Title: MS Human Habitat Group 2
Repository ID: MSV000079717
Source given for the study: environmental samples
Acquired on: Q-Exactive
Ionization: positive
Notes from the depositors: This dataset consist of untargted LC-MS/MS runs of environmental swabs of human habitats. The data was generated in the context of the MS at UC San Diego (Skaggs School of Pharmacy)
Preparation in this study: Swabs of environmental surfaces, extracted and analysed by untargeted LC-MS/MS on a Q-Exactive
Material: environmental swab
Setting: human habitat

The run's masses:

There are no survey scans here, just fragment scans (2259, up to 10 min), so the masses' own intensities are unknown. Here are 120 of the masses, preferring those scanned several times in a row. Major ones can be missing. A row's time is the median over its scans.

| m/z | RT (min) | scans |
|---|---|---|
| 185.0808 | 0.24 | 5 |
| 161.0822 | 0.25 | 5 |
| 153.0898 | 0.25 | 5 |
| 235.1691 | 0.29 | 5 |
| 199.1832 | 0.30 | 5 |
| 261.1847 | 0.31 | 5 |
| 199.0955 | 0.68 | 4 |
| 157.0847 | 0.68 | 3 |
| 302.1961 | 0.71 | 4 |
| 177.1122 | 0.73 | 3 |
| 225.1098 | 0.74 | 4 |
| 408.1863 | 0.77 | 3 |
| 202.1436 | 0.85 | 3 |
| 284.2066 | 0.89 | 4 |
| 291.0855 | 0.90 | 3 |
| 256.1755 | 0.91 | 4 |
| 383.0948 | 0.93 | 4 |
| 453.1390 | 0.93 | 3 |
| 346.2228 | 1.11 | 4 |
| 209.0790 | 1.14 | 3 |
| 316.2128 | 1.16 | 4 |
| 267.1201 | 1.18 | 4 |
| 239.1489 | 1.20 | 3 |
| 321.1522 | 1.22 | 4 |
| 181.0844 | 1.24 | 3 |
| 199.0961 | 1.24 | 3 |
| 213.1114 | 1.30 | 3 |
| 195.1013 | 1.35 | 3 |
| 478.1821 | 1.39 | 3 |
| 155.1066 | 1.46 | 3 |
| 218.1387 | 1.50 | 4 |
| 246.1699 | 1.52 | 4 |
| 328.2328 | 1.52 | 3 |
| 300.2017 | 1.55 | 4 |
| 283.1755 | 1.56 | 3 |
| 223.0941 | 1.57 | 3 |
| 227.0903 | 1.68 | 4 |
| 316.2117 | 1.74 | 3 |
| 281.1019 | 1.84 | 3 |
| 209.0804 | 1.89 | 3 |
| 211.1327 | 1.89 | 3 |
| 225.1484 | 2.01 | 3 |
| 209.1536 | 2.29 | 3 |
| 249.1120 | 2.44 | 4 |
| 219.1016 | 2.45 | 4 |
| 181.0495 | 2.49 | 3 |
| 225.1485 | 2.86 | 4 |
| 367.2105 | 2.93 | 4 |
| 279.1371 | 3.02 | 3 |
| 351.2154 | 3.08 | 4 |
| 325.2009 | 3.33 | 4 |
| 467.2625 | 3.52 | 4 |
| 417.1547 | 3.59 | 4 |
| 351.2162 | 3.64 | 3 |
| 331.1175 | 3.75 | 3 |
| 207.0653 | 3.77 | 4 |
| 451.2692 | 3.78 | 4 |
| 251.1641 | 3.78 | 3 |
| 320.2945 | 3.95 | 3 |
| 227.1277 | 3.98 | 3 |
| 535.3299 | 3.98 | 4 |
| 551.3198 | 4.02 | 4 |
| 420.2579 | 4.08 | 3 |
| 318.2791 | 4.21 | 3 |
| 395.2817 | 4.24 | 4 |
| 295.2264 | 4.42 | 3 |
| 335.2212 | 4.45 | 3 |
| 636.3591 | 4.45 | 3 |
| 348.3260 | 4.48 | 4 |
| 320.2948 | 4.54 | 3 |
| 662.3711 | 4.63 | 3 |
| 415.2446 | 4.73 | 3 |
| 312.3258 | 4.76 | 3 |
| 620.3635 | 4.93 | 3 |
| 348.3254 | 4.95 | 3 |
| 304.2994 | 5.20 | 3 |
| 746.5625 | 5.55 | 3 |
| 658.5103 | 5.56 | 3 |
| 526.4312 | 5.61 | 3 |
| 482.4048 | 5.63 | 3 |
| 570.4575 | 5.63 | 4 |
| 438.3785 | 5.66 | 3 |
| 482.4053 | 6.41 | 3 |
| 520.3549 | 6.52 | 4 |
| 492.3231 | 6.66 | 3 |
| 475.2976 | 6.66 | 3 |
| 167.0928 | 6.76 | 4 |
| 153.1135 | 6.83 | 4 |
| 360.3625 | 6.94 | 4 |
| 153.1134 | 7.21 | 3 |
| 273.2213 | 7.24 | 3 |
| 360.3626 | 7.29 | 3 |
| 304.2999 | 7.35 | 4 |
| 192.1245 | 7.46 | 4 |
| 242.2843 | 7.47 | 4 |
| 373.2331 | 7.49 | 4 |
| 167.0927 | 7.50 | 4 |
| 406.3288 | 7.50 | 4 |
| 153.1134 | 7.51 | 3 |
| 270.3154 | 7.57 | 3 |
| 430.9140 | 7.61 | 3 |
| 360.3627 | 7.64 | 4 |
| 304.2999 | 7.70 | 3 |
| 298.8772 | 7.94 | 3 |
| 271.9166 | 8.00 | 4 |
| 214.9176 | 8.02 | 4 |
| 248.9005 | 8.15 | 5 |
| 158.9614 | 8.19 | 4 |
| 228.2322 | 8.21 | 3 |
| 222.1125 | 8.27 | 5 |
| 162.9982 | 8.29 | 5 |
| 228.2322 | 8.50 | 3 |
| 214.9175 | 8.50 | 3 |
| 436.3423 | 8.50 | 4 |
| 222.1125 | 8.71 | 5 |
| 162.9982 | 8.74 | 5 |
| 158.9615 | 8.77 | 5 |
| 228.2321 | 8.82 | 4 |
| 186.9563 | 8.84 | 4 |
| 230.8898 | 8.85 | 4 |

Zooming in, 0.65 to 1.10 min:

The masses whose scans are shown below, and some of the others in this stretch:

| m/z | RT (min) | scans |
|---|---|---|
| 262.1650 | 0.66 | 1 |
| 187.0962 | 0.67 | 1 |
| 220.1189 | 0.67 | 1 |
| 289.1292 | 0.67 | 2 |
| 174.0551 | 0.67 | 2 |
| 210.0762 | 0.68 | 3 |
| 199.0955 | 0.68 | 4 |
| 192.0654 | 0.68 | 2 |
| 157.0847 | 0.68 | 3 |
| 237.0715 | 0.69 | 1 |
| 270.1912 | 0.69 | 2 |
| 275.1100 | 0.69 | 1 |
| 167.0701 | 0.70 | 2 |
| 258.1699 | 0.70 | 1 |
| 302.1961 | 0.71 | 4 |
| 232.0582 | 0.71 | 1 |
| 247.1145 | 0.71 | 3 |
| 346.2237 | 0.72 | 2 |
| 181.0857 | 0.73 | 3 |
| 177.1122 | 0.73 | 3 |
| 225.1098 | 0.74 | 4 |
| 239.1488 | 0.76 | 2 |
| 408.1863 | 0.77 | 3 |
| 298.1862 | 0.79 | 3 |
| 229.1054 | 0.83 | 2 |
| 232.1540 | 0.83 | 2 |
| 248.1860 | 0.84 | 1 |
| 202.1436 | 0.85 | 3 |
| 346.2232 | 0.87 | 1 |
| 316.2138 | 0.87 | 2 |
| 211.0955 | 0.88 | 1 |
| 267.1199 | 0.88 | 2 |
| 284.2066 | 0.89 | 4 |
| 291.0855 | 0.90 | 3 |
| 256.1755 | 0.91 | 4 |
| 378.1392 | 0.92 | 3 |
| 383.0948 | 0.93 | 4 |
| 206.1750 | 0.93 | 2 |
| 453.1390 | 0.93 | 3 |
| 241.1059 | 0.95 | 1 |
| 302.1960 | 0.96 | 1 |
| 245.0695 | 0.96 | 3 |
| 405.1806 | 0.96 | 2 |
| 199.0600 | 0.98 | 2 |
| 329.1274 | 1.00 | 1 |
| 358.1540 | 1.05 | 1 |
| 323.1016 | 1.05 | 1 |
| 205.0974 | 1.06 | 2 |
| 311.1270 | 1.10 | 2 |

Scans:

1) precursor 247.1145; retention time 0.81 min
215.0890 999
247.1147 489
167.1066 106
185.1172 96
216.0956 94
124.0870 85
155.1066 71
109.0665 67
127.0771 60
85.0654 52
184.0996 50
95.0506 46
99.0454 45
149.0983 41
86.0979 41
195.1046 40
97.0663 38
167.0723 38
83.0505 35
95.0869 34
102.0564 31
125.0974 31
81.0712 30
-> Neutral losses: CH4O to 215.0890. Fragments with one fitting formula: 85.0654 C5H9O+.

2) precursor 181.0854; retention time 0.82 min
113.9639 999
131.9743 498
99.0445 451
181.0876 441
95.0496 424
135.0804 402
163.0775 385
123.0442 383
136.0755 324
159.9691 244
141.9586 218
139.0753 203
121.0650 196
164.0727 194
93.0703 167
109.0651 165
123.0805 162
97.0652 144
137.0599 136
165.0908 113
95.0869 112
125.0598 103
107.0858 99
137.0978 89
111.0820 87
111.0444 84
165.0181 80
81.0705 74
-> Best ion formula, uncertain: C10H13O3+.

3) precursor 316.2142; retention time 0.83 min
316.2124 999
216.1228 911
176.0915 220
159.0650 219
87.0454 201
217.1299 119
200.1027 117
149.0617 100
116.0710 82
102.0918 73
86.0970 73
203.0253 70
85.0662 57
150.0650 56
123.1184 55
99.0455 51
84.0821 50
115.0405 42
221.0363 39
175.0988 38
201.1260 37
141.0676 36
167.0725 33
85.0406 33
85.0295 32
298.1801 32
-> Fragments with one fitting formula: 116.0710 C5H10NO2+, 102.0918 C5H12NO+, 86.0970 C5H12N+.

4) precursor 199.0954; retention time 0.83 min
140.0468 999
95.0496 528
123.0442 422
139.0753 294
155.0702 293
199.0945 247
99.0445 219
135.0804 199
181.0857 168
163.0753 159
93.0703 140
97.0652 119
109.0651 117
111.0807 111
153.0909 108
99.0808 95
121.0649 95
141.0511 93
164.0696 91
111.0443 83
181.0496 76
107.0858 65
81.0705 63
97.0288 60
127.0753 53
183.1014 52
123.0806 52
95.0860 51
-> Ion C10H15O4+, likely [M+H]+ of C10H14O4; structure open. This scan alone may not settle the call.
Peak assignments: 81.0705 C6H9+ loss of C4H6O4; 93.0703 C7H9+ loss of C3H6O4; 95.0496 C6H7O+ loss of C4H8O3; 95.0860 C7H11+ loss of C3H4O4; 97.0288 C5H5O2+ loss of C5H10O2; 97.0652 C6H9O+ loss of C4H6O3; 99.0445 C5H7O2+ loss of C5H8O2; 99.0808 C6H11O+ loss of C4H4O3; 107.0858 C8H11+ loss of C2H4O4; 109.0651 C7H9O+ loss of C3H6O3; 111.0443 C6H7O2+ loss of C4H8O2; 111.0807 C7H11O+ loss of C3H4O3; 121.0649 C8H9O+ loss of C2H6O3; 123.0442 C7H7O2+ loss of C3H8O2; 123.0806 C8H11O+ loss of C2H4O3; 127.0753 C7H11O2+ loss of C3H4O2; 135.0804 C9H11O+ loss of CH2O2 + H2O; 139.0753 C8H11O2+ loss of C2H4O2; 140.0468 C7H8O3+•; 153.0909 C9H13O2+ loss of CH2O2; 155.0702 C8H11O3+ loss of C2H4O; 163.0753 C10H11O2+ loss of 2 H2O; 181.0857 C10H13O3+ loss of H2O; 199.0945 precursor

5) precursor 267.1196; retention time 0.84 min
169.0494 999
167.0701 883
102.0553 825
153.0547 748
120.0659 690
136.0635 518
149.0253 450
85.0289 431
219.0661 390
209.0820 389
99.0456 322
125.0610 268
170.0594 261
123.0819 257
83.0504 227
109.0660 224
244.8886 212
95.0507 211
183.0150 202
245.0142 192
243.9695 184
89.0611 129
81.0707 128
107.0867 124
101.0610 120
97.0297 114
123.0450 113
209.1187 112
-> Fragments with one fitting formula: 120.0659 C4H10NO3+, 102.0553 C4H8NO2+, 85.0289 C4H5O2+.

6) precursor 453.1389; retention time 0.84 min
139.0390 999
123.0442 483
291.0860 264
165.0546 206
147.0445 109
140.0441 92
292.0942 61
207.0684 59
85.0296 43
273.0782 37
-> [M+H]+ of C21H24O11; a weak lead is Catechin 7-O-glucopyranoside, OCC1OC(Oc2cc(O)c3c(c2)OC(c2ccc(O)c(O)c2)C(O)C3)C(O)C(O)C1O or something close to it. Likely class: Flavonoids.
Peak assignments: 123.0442 C7H7O2+; 139.0390 C7H7O3+; 147.0445 C9H7O2+; 165.0546 C9H9O3+; 291.0860 C15H15O6+ loss of C6H10O5

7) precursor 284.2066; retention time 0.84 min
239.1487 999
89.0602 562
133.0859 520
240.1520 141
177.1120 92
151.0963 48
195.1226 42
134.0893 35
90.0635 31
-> [M+NH4]+ of C12H26O6; best candidate, uncertain: 3,6,9,12,15-Pentaoxaheptadecan-1-ol, CCOCCOCCOCCOCCOCCO. Likely class: Organooxygen compounds.
Peak assignments: 89.0602 C4H9O2+; 151.0963 C6H15O4+ loss of C6H15NO2; 195.1226 C8H19O5+ loss of C4H11NO; 239.1487 C10H23O6+ loss of C2H7N
Possible structures for C12H26O6 [M+NH4]+ (probability): 3,6,9,12,15-Pentaoxaheptadecan-1-ol, CCOCCOCCOCCOCCOCCO (55%); none of these (45%)

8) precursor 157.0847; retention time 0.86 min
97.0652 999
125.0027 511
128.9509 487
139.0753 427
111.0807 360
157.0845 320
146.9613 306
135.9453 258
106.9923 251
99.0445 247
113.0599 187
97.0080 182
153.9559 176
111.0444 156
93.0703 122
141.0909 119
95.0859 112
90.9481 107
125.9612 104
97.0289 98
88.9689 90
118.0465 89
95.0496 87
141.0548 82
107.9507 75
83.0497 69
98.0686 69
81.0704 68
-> Neutral losses: H2O to 139.0753. Fragments with one fitting formula: 141.0909 C8H13O2+, 141.0548 C7H9O3+, 113.0599 C6H9O2+, 111.0807 C7H11O+, 111.0444 C6H7O2+, 99.0445 C5H7O2+, 97.0652 C6H9O+, 97.0289 C5H5O2+, 95.0859 C7H11+, 95.0496 C6H7O+, 93.0703 C7H9+, 83.0497 C5H7O+, 81.0704 C6H9+.

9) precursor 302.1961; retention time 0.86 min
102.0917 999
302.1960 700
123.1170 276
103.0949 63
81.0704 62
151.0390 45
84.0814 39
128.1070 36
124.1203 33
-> [M+H]+ of C15H27NO5; best candidate, uncertain: CC1(C)CC(OC(=O)CCC(=O)O)CC(C)(C)N1CCO.
Peak assignments: 81.0704 C6H9+; 102.0917 C5H12NO+; 123.1170 C9H15+ loss of C6H13NO5; 151.0390 C8H7O3+; 302.1960 precursor
Possible structures for C15H27NO5 [M+H]+ (probability): CC1(C)CC(OC(=O)CCC(=O)O)CC(C)(C)N1CCO (66%); CC1(C)CC(O)CC(C)(C)N1CCOC(=O)CCC(=O)O (5%); CCON1C(C)(C)CC(OC(=O)CCC(=O)O)CC1(C)C (4%); CC(O)N1C(C)(C)CC(OC(=O)CCC(=O)O)CC1(C)C (3%); none of these (22%)

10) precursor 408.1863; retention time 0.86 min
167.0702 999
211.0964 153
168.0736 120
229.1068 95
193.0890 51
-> [M+NH4]+ of C17H26O10; a weak lead is COc1cc(CC(O)CO)cc(OC)c1OC1OC(CO)C(O)C(O)C1O or something close to it.
Peak assignments: 167.0702 C9H11O3+; 211.0964 C11H15O4+ loss of C6H15NO6; 229.1068 C11H17O5+ loss of C6H13NO5

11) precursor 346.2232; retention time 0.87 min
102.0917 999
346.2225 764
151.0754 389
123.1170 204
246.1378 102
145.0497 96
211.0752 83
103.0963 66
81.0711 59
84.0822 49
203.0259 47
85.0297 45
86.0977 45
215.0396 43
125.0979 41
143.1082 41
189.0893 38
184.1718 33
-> Ion C17H32NO6+, likely [M+H]+ of C17H31NO6; structure open. This scan alone may not settle the call.
Peak assignments: 102.0917 C5H12NO+; 123.1170 C9H15+; 145.0497 C6H9O4+; 151.0754 C9H11O2+; 346.2225 precursor
Possible structures for C17H31NO6 [M+H]+ (probability): CC1(C)CC(OC(=O)CCC(=O)OCCO)CC(C)(C)N1CCO (in silico) (13%); CC1(C)CC(OCCOC(=O)CCC(=O)O)CC(C)(C)N1CCO (in silico) (4%); none of these (83%)

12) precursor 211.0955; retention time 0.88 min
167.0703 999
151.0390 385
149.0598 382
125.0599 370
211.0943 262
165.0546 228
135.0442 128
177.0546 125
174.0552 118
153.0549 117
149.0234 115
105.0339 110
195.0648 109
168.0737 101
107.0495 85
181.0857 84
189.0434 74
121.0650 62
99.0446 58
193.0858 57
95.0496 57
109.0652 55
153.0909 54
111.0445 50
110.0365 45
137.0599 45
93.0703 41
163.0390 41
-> Best ion formula, uncertain: C11H15O4+. This scan alone may not settle the call.
Peak assignments: 93.0703 C7H9+ loss of C4H6O4; 95.0496 C6H7O+ loss of C5H8O3; 99.0446 C5H7O2+ loss of C6H8O2; 105.0339 C7H5O+ loss of C4H10O3; 107.0495 C7H7O+ loss of C4H8O3; 109.0652 C7H9O+ loss of C4H6O3; 111.0445 C6H7O2+ loss of C5H8O2; 121.0650 C8H9O+ loss of C3H6O3; 125.0599 C7H9O2+ loss of C4H6O2; 135.0442 C8H7O2+ loss of C3H8O2; 137.0599 C8H9O2+ loss of C3H6O2; 149.0234 C8H5O3+; 149.0598 C9H9O2+ loss of C2H6O2; 151.0390 C8H7O3+ loss of C3H8O; 153.0549 C8H9O3+ loss of C3H6O; 153.0909 C9H13O2+ loss of C2H2O2; 163.0390 C9H7O3+; 165.0546 C9H9O3+ loss of C2H6O; 167.0703 C9H11O3+ loss of C2H4O; 177.0546 C10H9O3+; 181.0857 C10H13O3+ loss of CH2O; 193.0858 C11H13O3+ loss of H2O; 195.0648 C10H11O4+ loss of CH4; 211.0943 precursor

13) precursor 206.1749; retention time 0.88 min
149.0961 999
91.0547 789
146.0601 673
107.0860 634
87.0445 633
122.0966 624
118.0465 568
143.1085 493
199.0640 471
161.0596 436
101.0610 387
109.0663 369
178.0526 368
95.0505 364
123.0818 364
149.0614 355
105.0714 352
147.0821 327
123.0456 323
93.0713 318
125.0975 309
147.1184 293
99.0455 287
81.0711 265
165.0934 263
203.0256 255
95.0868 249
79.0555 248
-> Best ion formula, uncertain: C10H24NO3+. Much of the strong signal is not assigned to this ion.

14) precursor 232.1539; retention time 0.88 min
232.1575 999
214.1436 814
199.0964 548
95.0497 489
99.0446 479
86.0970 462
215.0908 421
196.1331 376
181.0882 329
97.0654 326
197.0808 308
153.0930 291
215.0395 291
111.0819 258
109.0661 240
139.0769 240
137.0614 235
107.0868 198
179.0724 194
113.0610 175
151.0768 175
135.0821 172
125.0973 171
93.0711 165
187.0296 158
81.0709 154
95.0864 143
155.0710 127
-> Neutral losses: H2O to 214.1436, 2 H2O to 196.1331, C6H10O4 to 86.0970. Candidate ion formulas, none certain: C11H22NO4+, score 0.78. If right, neutral C11H21NO4, [M+H]+. Assuming C11H22NO4+: peaks explained: 214.1436 C11H20NO3+, 196.1331 C11H18NO2+, 155.0710 C8H11O3+, 99.0446 C5H7O2+, 97.0654 C6H9O+, 95.0864 C7H11+, 95.0497 C6H7O+, 86.0970 C5H12N+, 81.0709 C6H9+.

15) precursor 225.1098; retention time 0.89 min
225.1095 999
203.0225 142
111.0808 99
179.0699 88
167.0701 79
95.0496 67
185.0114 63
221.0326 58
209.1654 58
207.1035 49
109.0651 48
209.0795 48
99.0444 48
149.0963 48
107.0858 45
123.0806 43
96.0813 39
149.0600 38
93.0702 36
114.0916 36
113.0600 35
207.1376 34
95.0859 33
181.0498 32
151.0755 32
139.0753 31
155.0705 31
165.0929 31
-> Ion C10H18NaO4+, likely [M+Na]+ of C10H18O4; structure open.

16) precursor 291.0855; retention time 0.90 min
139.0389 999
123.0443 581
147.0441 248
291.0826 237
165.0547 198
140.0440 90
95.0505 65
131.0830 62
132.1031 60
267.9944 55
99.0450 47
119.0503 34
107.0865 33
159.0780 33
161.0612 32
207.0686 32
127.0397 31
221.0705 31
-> [M+H]+ of C15H14O6; best candidate, uncertain: epicatechin, Oc1cc(O)c2c(c1)OC(c1ccc(O)c(O)c1)C(O)C2. Likely class: Flavonoids.
Peak assignments: 99.0450 C5H7O2+ loss of C10H8O4; 123.0443 C7H7O2+ loss of C8H8O4; 139.0389 C7H7O3+ loss of C8H8O3; 147.0441 C9H7O2+ loss of C6H8O4; 165.0547 C9H9O3+ loss of C6H6O3
Possible structures for C15H14O6 [M+H]+ (probability): epicatechin, Oc1cc(O)c2c(c1)OC(c1ccc(O)c(O)c1)C(O)C2 (57%); Oc1cc(O)c(CC2OC2c2ccc(O)c(O)c2)c(O)c1 (3%); none of these (40%)

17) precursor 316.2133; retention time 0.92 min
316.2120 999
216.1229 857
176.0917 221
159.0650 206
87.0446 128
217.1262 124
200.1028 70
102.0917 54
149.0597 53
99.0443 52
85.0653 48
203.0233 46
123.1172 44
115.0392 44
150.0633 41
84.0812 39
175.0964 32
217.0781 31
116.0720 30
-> [M+H]+ of C16H29NO5; best candidate, uncertain: COC(=O)CCC(=O)OCCN1C(C)(C)CC(O)CC1(C)C.
Peak assignments: 84.0812 C5H10N+; 85.0653 C5H9O+; 87.0446 C4H7O2+; 99.0443 C5H7O2+; 102.0917 C5H12NO+; 115.0392 C5H7O3+; 123.1172 C9H15+ loss of C7H15NO5; 149.0597 C9H9O2+; 159.0650 C7H11O4+ loss of C9H19NO; 176.0917 C7H14NO4+ loss of C9H16O; 216.1229 C10H18NO4+ loss of C6H12O; 316.2120 precursor
Possible structures for C16H29NO5 [M+H]+ (probability): COC(=O)CCC(=O)OCCN1C(C)(C)CC(O)CC1(C)C (62%); C=C(CC(=O)OC)OOCCN1C(C)(C)CC(O)CC1(C)C (6%); COC(=O)CCC(=O)OCCN1C(C)(C)CCC(O)C1(C)C (3%); none of these (29%)

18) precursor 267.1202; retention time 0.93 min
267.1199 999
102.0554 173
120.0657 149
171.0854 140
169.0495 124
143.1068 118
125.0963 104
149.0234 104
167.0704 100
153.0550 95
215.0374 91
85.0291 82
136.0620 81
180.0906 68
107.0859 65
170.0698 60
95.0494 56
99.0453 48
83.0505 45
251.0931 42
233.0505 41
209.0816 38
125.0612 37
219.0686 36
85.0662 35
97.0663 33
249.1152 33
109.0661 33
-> Best ion formula, uncertain: C12H20NaO5+. This scan alone may not settle the call.

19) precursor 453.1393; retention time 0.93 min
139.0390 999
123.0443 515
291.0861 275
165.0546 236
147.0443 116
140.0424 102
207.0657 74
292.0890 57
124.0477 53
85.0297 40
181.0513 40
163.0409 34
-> [M+H]+ of C21H24O11; a weak lead is Catechin 7-O-glucopyranoside, OCC1OC(Oc2cc(O)c3c(c2)OC(c2ccc(O)c(O)c2)C(O)C3)C(O)C(O)C1O or something close to it. Likely class: Flavonoids.
Peak assignments: 123.0443 C7H7O2+; 139.0390 C7H7O3+; 147.0443 C9H7O2+; 165.0546 C9H9O3+; 207.0657 C11H11O4+; 291.0861 C15H15O6+ loss of C6H10O5

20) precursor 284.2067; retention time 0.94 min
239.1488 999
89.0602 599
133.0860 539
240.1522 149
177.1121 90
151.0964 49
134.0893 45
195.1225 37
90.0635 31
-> [M+NH4]+ of C12H26O6; best candidate, uncertain: 3,6,9,12,15-Pentaoxaheptadecan-1-ol, CCOCCOCCOCCOCCOCCO. Likely class: Organooxygen compounds.
Peak assignments: 89.0602 C4H9O2+; 151.0964 C6H15O4+ loss of C6H15NO2; 239.1488 C10H23O6+ loss of C2H7N
Possible structures for C12H26O6 [M+NH4]+ (probability): 3,6,9,12,15-Pentaoxaheptadecan-1-ol, CCOCCOCCOCCOCCOCCO (55%); none of these (45%)

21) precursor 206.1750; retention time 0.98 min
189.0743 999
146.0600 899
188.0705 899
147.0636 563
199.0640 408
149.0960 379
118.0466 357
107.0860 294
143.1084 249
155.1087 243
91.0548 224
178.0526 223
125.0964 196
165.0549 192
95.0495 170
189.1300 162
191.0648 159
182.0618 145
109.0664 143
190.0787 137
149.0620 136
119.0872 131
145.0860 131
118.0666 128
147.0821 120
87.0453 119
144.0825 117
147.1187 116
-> Best ion formula, uncertain: C10H24NO3+. Much of the strong signal is not assigned to this ion.

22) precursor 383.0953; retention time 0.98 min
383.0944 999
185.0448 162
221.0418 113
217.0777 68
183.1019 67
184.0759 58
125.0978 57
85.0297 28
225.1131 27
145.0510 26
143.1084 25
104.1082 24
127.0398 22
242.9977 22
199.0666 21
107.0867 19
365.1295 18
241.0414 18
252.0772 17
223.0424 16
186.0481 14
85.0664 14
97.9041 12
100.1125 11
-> Neutral losses: C6H10O5 to 221.0418. Fragments with one fitting formula: 145.0510 C7H5N4+, 100.1125 C6H14N+.

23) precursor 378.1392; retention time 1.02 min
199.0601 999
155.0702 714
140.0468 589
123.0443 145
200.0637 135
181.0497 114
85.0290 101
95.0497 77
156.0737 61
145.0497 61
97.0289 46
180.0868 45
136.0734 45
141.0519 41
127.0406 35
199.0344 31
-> Glucosyringic acid, COc1cc(C(=O)O)cc(OC)c1OC1OC(CO)C(O)C(O)C1O or a close isomer (C15H20O10, [M+NH4]+). Likely class: Tannins.
Peak assignments: 85.0290 C4H5O2+; 95.0497 C6H7O+; 97.0289 C5H5O2+; 123.0443 C7H7O2+; 140.0468 C7H8O3+•; 145.0497 C6H9O4+; 155.0702 C8H11O3+; 180.0868 C6H14NO5+ loss of C9H10O5; 181.0497 C9H9O4+ loss of C6H15NO6; 199.0601 C9H11O5+ loss of C6H13NO5
Possible structures for C15H20O10 [M+NH4]+ (probability): Glucosyringic acid, COc1cc(C(=O)O)cc(OC)c1OC1OC(CO)C(O)C(O)C1O (40%); Benzoic acid + 1O, 2MeO, O-Hex, COc1cc(C(=O)OC2OC(CO)C(O)C(O)C2O)cc(OC)c1O (12%); none of these (48%)

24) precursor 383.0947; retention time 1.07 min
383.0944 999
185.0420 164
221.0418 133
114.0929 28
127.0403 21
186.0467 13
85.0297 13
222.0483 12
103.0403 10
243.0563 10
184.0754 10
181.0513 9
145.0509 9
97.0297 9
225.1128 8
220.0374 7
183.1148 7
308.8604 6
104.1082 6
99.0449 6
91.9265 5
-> Elutes with scan 23, and the two masses fit one molecule, C15H20O10, as [M+NH4]+ there and [M+Na]+ here. Going by this scan only: [M+Na]+ of C15H20O10; probably Benzoic acid + 1O, 2MeO, O-Hex, COc1cc(C(=O)OC2OC(CO)C(O)C(O)C2O)cc(OC)c1O or a near isomer. Likely class: Tannins.
Peak assignments: 185.0420 C6H10NaO5+ loss of C9H10O5; 221.0418 C9H10NaO5+ loss of C6H10O5; 225.1128 C12H17O4+ loss of C3H3NaO6; 383.0944 precursor
Possible structures for C15H20O10 [M+Na]+ (probability): Benzoic acid + 1O, 2MeO, O-Hex, COc1cc(C(=O)OC2OC(CO)C(O)C(O)C2O)cc(OC)c1O (13%); Glucosyringic acid, COc1cc(C(=O)O)cc(OC)c1OC1OC(CO)C(O)C(O)C1O (4%); none of these (83%)

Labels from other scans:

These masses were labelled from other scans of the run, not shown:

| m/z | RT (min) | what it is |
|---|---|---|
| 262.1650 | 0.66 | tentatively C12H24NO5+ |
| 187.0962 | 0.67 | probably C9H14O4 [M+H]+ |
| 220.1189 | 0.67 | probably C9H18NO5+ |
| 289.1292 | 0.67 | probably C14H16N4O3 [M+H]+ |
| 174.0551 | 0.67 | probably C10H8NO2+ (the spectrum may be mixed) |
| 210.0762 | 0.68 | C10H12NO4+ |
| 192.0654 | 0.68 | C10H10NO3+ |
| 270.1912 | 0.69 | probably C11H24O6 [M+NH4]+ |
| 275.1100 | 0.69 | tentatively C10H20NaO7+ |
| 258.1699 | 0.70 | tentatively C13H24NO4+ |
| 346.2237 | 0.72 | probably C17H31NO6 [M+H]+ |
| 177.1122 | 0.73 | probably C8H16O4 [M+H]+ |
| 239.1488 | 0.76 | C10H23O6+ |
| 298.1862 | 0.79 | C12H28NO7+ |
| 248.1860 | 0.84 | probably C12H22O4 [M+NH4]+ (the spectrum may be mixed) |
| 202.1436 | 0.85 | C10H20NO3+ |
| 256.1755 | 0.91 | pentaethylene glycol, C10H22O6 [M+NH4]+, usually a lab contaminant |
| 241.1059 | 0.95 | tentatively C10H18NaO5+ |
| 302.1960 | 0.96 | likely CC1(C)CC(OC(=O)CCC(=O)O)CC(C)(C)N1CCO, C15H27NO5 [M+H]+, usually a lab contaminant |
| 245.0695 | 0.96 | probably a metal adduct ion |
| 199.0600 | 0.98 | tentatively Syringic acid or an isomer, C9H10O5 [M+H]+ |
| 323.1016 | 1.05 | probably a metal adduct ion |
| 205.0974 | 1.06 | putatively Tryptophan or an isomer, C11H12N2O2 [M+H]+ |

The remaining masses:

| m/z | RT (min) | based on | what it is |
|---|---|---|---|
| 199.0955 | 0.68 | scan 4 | probably C10H14O4 [M+H]+ |
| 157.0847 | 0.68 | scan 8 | unknown |
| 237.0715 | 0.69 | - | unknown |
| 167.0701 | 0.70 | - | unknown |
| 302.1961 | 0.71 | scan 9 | tentatively CC1(C)CC(OC(=O)CCC(=O)O)CC(C)(C)N1CCO, C15H27NO5 [M+H]+, usually a lab contaminant |
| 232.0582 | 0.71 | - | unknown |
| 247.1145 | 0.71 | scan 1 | unknown |
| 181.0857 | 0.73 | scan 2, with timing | probably [M+H-H2O]+ of the molecule that gives 199.0955 (C10H14O4) |
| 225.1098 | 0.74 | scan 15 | probably C10H18O4 [M+Na]+ |
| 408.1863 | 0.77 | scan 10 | tentatively COc1cc(CC(O)CO)cc(OC)c1OC1OC(CO)C(O)C(O)C1O or an isomer, C17H26O10 [M+NH4]+ |
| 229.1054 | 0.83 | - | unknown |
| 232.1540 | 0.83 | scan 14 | unknown |
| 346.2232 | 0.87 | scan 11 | probably C17H31NO6 [M+H]+ |
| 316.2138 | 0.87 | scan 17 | tentatively COC(=O)CCC(=O)OCCN1C(C)(C)CC(O)CC1(C)C, C16H29NO5 [M+H]+, usually a lab contaminant |
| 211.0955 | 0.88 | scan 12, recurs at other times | tentatively C11H15O4+ (perhaps background, or a peak's tail) |
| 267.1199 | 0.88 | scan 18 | tentatively C12H20NaO5+ |
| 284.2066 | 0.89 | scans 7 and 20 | tentatively 3,6,9,12,15-Pentaoxaheptadecan-1-ol, C12H26O6 [M+NH4]+, usually a lab contaminant |
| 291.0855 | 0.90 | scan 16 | tentatively epicatechin, C15H14O6 [M+H]+ |
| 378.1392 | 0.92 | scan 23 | Glucosyringic acid or an isomer, C15H20O10 [M+NH4]+ |
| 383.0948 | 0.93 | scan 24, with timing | likely Benzoic acid + 1O, 2MeO, O-Hex or an isomer, C15H20O10 [M+Na]+, though it may just be [M+Na]+ of the molecule that gives 378.1392 (Glucosyringic acid or an isomer) |
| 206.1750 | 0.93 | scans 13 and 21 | tentatively C10H24NO3+ (the spectrum may be mixed) |
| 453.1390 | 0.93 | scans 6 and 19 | tentatively Catechin 7-O-glucopyranoside or an isomer, C21H24O11 [M+H]+ |
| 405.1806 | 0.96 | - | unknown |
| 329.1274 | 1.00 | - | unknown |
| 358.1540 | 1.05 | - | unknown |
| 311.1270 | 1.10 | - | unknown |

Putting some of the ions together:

- At 0.68 min, 2 masses probably come from one molecule, C10H14O4: 199.0955 [M+H]+ and 181.0857 [M+H-H2O]+.